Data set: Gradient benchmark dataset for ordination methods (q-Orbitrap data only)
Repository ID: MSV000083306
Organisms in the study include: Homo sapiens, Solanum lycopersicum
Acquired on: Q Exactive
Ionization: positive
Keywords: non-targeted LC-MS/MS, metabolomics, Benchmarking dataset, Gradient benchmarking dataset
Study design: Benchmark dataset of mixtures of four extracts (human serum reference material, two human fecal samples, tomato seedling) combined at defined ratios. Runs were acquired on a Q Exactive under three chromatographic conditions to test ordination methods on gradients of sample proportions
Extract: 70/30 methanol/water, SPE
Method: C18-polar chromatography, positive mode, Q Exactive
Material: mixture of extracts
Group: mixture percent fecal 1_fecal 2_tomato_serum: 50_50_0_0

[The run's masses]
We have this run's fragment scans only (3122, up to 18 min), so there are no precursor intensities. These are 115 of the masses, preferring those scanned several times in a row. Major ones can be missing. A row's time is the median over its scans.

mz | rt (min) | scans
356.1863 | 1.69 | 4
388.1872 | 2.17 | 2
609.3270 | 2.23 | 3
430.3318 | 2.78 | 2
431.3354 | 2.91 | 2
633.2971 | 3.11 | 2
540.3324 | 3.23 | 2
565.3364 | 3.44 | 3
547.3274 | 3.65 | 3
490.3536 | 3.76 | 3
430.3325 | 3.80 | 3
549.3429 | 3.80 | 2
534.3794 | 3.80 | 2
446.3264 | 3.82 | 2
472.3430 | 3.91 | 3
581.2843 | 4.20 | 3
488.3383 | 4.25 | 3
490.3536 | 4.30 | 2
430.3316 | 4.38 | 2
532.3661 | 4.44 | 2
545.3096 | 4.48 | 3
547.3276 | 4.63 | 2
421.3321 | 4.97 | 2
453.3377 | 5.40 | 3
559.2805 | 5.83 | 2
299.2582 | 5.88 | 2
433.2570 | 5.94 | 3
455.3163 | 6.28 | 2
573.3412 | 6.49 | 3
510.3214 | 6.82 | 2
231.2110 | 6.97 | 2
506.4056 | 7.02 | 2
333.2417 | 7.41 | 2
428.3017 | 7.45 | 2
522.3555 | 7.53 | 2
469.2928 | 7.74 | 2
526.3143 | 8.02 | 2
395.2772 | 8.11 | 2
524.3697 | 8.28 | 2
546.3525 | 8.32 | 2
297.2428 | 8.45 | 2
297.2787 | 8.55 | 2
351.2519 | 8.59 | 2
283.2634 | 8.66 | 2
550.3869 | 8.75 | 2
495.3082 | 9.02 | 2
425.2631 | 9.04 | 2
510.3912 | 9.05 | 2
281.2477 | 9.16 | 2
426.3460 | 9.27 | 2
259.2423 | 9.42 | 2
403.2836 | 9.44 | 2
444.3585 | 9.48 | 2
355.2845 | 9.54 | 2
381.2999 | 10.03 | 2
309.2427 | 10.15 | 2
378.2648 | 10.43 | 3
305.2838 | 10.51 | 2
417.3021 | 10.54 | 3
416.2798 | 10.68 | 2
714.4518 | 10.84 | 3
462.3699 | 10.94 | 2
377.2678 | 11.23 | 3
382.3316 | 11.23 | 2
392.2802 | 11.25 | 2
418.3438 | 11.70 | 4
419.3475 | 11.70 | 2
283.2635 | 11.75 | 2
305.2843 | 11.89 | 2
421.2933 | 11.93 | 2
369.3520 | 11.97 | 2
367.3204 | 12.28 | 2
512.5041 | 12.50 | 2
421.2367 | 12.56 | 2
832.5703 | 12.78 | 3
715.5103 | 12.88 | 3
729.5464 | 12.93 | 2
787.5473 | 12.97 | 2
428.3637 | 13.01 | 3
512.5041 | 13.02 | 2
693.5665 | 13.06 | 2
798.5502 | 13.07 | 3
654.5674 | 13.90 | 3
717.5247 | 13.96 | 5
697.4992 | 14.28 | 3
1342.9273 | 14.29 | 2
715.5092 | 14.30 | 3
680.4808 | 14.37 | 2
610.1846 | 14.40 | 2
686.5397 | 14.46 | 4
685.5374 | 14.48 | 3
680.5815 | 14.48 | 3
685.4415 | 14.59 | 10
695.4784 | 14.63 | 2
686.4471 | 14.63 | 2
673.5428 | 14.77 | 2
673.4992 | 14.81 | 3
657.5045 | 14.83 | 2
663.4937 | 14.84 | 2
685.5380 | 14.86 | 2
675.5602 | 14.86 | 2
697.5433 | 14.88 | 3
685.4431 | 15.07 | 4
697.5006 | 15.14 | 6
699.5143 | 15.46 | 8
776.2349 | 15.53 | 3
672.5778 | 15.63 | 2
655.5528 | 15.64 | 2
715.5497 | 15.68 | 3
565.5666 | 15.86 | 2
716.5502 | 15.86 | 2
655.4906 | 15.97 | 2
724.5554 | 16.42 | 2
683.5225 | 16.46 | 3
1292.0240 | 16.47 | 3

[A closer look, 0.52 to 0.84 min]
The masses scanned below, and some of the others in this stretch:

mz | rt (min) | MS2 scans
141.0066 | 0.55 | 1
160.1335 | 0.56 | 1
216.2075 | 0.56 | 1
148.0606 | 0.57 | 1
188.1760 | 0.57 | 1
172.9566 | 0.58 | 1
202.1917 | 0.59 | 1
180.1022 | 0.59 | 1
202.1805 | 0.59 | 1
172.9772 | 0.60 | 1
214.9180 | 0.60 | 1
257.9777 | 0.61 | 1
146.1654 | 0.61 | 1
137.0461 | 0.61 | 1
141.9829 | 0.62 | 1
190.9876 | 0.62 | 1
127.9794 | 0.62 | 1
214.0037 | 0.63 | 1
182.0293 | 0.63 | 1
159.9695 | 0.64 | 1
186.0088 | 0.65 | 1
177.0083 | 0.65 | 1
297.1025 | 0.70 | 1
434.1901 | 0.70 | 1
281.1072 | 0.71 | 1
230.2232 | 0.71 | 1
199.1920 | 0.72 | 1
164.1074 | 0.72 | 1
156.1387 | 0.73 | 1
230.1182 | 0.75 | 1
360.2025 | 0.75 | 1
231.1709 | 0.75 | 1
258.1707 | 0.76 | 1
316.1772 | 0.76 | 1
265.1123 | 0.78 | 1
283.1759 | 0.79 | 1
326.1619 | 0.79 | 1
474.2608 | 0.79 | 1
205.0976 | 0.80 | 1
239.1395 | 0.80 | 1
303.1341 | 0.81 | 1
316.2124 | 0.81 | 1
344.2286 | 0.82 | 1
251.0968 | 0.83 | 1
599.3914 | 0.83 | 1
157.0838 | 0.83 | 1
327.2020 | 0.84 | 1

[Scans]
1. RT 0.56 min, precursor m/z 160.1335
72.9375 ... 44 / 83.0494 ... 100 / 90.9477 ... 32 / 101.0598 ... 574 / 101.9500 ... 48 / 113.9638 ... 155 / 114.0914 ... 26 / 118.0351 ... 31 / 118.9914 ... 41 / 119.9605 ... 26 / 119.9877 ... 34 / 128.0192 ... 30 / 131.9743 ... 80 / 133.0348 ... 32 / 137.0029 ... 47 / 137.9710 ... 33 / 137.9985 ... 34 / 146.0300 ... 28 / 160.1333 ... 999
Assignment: Losses from the precursor: C3H9N to 101.0598. Best ion formula, uncertain: C8H18NO2+.
Structure candidates for C8H18NO2 [M]+, most likely first:
  (2-hydroxy-4-oxopentyl)-trimethylazanium, CC(=O)CC(O)C[N+](C)(C)C (0.41)
  not listed (0.59)

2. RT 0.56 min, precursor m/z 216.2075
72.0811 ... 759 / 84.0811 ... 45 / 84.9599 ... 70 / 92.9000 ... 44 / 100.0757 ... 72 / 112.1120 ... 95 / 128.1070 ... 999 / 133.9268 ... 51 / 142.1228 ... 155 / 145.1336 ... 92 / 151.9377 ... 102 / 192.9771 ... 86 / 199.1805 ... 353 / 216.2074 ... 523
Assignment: C11H26N3O+; most likely C11H25N3O as [M+H]+. No structure assigned.
Structure candidates for C11H25N3O [M+H]+, most likely first:
  CCCC(=O)NCCCNCCCCN (in silico) (0.11)
  N-[3-(4-aminobutylamino)propyl]-2-methylpropanamide, CC(C)C(=O)NCCCNCCCCN (in silico) (0.04)
  not listed (0.85)

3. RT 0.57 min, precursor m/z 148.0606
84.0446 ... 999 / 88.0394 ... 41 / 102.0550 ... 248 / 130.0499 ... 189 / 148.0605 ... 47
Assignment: Best structure, with high confidence: glutamic acid, NC(CCC(=O)O)C(=O)O (C5H9NO4, [M+H]+).
Structure candidates for C5H9NO4 [M+H]+, most likely first:
  glutamic acid, NC(CCC(=O)O)C(=O)O (0.93)
  not listed (0.07)

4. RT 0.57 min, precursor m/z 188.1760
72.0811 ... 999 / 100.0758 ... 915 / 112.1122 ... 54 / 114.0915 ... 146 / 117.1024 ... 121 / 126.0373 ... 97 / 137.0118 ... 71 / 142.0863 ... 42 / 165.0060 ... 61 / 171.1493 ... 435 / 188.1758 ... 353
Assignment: Neutral formula C9H21N3O ([M+H]+); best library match N1-Acetylspermidine, SMILES CC(=O)NCCCNCCCCN.

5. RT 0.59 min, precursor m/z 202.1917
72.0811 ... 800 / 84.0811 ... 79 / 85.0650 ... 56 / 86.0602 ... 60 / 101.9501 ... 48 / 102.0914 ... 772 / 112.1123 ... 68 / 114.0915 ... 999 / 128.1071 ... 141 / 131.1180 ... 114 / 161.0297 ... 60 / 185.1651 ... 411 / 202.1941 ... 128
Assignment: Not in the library, but it fragments like a known compound (CCCC(=O)NCCCCNCCCN) offset by -14.0157 = -CH2. Ion C10H24N3O+, neutral C10H23N3O. The link is tentative.

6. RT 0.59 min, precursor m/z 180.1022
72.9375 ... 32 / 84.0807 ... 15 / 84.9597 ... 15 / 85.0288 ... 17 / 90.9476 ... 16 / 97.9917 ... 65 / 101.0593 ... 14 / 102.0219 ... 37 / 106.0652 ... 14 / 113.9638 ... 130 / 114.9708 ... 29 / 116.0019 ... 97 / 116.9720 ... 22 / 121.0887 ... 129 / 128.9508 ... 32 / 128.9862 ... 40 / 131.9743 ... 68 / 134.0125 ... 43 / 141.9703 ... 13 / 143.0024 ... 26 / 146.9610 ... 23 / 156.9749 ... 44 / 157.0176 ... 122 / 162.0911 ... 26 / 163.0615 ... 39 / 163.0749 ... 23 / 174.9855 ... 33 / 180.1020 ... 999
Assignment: Losses from the precursor: NH3 to 163.0749, H2O to 162.0911. Best ion formula, uncertain: C10H14NO2+.

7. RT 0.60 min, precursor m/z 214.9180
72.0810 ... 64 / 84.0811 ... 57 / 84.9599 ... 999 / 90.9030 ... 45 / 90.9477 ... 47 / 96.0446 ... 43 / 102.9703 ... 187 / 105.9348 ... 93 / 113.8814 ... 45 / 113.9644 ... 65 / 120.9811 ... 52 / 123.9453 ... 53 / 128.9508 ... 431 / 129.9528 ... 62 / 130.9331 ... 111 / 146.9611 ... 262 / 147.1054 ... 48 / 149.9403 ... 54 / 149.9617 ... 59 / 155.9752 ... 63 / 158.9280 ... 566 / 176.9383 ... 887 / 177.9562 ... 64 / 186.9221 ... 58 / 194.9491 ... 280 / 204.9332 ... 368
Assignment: Likely inorganic or metal-containing ion.

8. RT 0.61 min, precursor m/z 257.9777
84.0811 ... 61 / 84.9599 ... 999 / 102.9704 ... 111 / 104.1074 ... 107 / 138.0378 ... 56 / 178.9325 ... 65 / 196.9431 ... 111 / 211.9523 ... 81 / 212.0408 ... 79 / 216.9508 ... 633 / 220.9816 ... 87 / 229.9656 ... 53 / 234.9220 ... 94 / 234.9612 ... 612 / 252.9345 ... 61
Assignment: Likely inorganic or metal-containing ion.

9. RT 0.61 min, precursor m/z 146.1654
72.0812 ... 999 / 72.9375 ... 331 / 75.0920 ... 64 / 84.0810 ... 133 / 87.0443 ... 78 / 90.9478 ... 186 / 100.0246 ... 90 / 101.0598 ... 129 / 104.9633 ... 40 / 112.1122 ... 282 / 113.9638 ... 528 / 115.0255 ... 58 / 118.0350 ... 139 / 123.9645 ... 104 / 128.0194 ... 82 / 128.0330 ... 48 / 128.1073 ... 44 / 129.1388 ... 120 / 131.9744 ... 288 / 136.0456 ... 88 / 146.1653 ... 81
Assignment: Losses from the precursor: NH3 to 129.1388. [M+H]+ of C7H19N3; best candidate, uncertain: spermidine, NCCCCNCCCN.

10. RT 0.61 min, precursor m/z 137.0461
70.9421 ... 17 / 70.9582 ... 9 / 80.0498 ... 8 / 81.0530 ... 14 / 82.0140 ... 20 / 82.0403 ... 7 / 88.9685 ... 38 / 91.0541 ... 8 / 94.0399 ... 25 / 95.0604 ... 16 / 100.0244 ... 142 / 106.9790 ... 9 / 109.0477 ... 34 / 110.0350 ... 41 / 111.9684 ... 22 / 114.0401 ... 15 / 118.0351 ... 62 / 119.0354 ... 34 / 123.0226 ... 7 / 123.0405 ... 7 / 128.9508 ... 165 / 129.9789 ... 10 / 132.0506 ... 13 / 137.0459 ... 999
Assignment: Losses from the precursor: H2O to 119.0354, HCN to 110.0350, HNCO to 94.0399. Best ion formula, uncertain: C5H5N4O+.

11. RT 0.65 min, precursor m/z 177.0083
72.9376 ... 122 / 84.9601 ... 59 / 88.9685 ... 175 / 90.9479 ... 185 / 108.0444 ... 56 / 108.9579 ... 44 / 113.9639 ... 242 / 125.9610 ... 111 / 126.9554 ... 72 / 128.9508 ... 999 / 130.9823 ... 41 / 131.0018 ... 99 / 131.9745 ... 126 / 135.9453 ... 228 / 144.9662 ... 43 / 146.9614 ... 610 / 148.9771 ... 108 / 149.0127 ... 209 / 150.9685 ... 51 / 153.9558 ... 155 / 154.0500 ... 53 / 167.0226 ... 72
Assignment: Likely inorganic or metal-containing ion.

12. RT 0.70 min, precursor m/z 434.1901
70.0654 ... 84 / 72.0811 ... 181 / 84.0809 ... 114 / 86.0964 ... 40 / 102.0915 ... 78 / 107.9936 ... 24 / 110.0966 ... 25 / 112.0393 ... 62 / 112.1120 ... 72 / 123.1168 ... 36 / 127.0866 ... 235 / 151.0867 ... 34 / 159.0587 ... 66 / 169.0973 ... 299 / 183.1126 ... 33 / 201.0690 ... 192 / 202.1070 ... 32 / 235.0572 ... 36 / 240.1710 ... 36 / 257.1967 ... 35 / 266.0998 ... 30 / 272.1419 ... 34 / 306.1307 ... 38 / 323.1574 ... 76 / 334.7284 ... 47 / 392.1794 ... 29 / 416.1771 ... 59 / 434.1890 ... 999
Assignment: C17H32N5O4S2+; most likely C17H31N5O4S2 as [M+H]+. No structure assigned.

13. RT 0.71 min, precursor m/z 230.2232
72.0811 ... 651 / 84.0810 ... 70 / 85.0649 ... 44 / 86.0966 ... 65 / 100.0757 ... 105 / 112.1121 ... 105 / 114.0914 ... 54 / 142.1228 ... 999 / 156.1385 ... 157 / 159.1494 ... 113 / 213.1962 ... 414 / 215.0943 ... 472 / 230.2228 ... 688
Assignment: C12H28N3O+; most likely C12H27N3O as [M+H]+. No structure assigned.
Structure candidates for C12H27N3O [M+H]+, most likely first:
  CCCCC(=O)NCCCNCCCCN (in silico) (0.08)
  CC(C)CC(=O)NCCCNCCCCN (in silico) (0.03)
  CC(C)CC(=O)NCCCCNCCCN (in silico) (0.03)
  not listed (0.86)

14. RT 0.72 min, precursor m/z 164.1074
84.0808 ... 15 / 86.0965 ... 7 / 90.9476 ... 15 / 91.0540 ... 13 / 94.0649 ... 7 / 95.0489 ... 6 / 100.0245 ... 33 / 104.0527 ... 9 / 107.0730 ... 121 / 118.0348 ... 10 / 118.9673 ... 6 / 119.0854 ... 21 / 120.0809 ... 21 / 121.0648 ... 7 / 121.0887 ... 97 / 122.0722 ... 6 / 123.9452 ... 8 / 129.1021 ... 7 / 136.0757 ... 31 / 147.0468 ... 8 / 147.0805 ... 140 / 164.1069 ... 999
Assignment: C10H14NO+; most likely C10H13NO as [M+H]+. No structure assigned.

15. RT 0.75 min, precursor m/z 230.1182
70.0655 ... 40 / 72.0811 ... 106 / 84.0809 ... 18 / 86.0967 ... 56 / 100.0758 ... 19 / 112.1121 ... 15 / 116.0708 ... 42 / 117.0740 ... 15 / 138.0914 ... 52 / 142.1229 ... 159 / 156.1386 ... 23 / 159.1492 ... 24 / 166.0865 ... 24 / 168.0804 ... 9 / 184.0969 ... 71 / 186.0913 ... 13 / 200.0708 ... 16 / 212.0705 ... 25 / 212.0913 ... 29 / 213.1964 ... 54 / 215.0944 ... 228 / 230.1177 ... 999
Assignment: Best ion formula, uncertain: C14H16NO2+. The call may need more than this one scan.
Structure candidates for C14H15NO2 [M+H]+, most likely first:
  5-methoxy-2,3,4,10-tetrahydro-1H-acridin-9-one, COc1cccc2c(=O)c3c([nH]c12)CCCC3 (0.08)
  6-methoxy-2,4-dimethyl-2,3-dihydrofuro[3,2-c]quinoline, COc1cccc2c3c(c(C)nc12)CC(C)O3 (0.04)
  not listed (0.88)

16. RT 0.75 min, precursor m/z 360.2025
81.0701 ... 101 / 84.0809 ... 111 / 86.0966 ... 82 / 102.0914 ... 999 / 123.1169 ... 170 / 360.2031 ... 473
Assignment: C17H30NO7+; most likely C17H29NO7 as [M+H]+. No structure assigned.
Structure candidates for C17H29NO7 [M+H]+, most likely first:
  CC1(C)CC(OC(=O)CC(CC(=O)O)C(=O)O)CC(C)(C)N1CCO (in silico) (0.13)
  not listed (0.87)

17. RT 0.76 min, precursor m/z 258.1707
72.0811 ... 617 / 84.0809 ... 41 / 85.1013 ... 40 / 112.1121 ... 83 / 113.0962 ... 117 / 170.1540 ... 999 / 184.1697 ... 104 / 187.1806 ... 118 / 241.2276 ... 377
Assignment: Losses from the precursor: C2H2O3 to 184.1697. C13H24NO4+; most likely C13H23NO4 as [M+H]+. No structure assigned. A better scan would help confirm this.
Structure candidates for C13H23NO4 [M+H]+, most likely first:
  4-oxo-4-(2,2,6,6-tetramethylpiperidin-4-yl)oxybutanoic acid, CC1(C)CC(OC(=O)CCC(=O)O)CC(C)(C)N1 (0.35)
  not listed (0.65)

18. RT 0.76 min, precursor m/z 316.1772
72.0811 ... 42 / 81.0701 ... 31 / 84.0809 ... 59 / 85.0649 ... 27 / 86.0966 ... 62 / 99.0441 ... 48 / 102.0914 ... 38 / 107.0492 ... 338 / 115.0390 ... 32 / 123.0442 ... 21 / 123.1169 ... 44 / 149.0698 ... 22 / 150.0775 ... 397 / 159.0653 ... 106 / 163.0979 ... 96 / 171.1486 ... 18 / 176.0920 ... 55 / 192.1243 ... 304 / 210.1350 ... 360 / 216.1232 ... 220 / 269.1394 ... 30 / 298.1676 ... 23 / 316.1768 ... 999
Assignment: C16H22N5O2+ fits the precursor's mass; [M+H]+ of C16H21N5O2. Structure not assigned.

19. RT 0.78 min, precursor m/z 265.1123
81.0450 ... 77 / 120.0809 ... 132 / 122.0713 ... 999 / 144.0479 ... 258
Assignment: Composition C12H17N4OS+; not identified further.

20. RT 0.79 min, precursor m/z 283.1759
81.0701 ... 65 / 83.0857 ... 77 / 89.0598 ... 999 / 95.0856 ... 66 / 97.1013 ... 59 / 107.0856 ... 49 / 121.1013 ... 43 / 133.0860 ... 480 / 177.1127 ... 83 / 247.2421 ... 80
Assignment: [M+H]+ of C12H26O7, probably Hexaethylene glycol, OCCOCCOCCOCCOCCOCCO. Class: Organooxygen compounds.
Structure candidates for C12H26O7 [M+H]+, most likely first:
  Hexaethylene glycol, OCCOCCOCCOCCOCCOCCO (0.87)
  not listed (0.13)

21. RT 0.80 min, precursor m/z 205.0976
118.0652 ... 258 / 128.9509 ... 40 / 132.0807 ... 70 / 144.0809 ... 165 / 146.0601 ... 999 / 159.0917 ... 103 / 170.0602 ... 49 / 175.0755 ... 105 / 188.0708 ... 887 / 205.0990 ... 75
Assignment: C11H12N2O2, seen as [M+H]+. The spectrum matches Tryptophan, NC(Cc1c[nH]c2ccccc12)C(=O)O (MSI level 2). Could also be O=C(O)CNCc1c[nH]c2ccccc12.

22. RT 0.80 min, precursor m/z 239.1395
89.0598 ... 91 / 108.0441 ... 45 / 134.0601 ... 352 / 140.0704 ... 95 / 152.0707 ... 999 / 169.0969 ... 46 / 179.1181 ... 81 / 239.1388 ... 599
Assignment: C12H19N2O3+; most likely C12H18N2O3 as [M+H]+. No structure assigned.
Structure candidates for C12H18N2O3 [M+H]+, most likely first:
  CCCC(=O)NCc1c(CO)cnc(C)c1O (in silico) (0.07)
  Cc1ncc(CO)c(CNC(=O)C(C)C)c1O (0.05)
  not listed (0.88)

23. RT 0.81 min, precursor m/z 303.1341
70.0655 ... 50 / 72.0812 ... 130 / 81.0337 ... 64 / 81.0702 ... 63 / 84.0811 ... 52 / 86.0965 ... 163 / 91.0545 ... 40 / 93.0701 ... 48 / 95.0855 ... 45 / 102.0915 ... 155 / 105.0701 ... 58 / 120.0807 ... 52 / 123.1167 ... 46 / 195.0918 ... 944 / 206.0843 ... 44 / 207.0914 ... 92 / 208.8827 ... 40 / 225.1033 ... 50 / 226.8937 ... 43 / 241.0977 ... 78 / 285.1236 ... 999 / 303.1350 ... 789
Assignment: Losses from the precursor: H2O to 285.1236. [M+H]+ of C16H18N2O4; best candidate, uncertain: Aspergillspin B, OCC(O)C(O)CC(O)c1nccc2c1[nH]c1ccccc12.
Structure candidates for C16H18N2O4 [M+H]+, most likely first:
  Aspergillspin B, OCC(O)C(O)CC(O)c1nccc2c1[nH]c1ccccc12 (0.65)
  not listed (0.35)

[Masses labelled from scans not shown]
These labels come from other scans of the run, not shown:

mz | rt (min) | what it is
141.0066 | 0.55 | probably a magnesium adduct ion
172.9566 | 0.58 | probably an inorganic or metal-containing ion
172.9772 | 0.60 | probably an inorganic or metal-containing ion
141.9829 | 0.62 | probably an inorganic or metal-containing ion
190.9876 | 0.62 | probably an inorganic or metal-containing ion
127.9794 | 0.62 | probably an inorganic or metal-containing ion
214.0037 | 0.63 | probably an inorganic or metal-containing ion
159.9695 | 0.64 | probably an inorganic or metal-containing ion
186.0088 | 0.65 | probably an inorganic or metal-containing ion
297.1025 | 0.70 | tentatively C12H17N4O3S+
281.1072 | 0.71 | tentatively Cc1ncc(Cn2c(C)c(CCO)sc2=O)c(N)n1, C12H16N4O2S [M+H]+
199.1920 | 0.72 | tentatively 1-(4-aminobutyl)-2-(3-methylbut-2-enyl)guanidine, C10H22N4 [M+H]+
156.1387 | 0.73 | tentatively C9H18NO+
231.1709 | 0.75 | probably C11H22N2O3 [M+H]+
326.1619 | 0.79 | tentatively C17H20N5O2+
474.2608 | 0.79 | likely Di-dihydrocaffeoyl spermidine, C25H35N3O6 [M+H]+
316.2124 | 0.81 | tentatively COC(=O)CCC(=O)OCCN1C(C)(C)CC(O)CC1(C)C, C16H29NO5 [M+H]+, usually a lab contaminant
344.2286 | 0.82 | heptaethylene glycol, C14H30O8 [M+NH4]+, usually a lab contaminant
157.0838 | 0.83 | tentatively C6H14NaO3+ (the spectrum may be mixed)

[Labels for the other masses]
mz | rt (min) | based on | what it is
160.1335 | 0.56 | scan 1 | tentatively C8H18NO2+
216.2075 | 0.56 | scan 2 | probably C11H25N3O [M+H]+
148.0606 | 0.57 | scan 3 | glutamic acid, C5H9NO4 [M+H]+
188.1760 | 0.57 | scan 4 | putatively N1-Acetylspermidine, C9H21N3O [M+H]+
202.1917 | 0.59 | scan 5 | C10H24N3O+
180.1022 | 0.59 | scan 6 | tentatively C10H14NO2+
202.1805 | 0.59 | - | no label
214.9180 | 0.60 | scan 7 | probably an inorganic or metal-containing ion
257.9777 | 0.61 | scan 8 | probably an inorganic or metal-containing ion
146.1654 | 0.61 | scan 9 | tentatively spermidine, C7H19N3 [M+H]+
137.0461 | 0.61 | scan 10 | tentatively C5H5N4O+
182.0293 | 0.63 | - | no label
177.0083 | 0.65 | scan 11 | probably an inorganic or metal-containing ion
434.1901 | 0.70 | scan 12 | probably C17H31N5O4S2 [M+H]+
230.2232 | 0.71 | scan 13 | probably C12H27N3O [M+H]+
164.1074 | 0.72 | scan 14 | probably C10H13NO [M+H]+
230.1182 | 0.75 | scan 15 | tentatively C14H16NO2+
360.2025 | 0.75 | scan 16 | probably C17H29NO7 [M+H]+
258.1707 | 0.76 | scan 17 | probably C13H23NO4 [M+H]+
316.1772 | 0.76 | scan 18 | probably C16H21N5O2 [M+H]+
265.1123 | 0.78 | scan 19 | C12H17N4OS+
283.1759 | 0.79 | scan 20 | likely Hexaethylene glycol, C12H26O7 [M+H]+, usually a lab contaminant
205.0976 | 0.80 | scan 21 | putatively Tryptophan or an isomer, C11H12N2O2 [M+H]+
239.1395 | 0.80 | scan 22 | probably C12H18N2O3 [M+H]+
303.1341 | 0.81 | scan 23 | tentatively Aspergillspin B, C16H18N2O4 [M+H]+
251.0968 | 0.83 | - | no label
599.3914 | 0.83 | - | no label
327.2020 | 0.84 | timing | probably [M+H]+ of the molecule that gives 344.2286 (heptaethylene glycol), usually a lab contaminant

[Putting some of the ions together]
- At 0.82 min, 2 masses probably come from one molecule, heptaethylene glycol (C14H30O8), usually a lab contaminant: 344.2286 [M+NH4]+ and 327.2020 [M+H]+.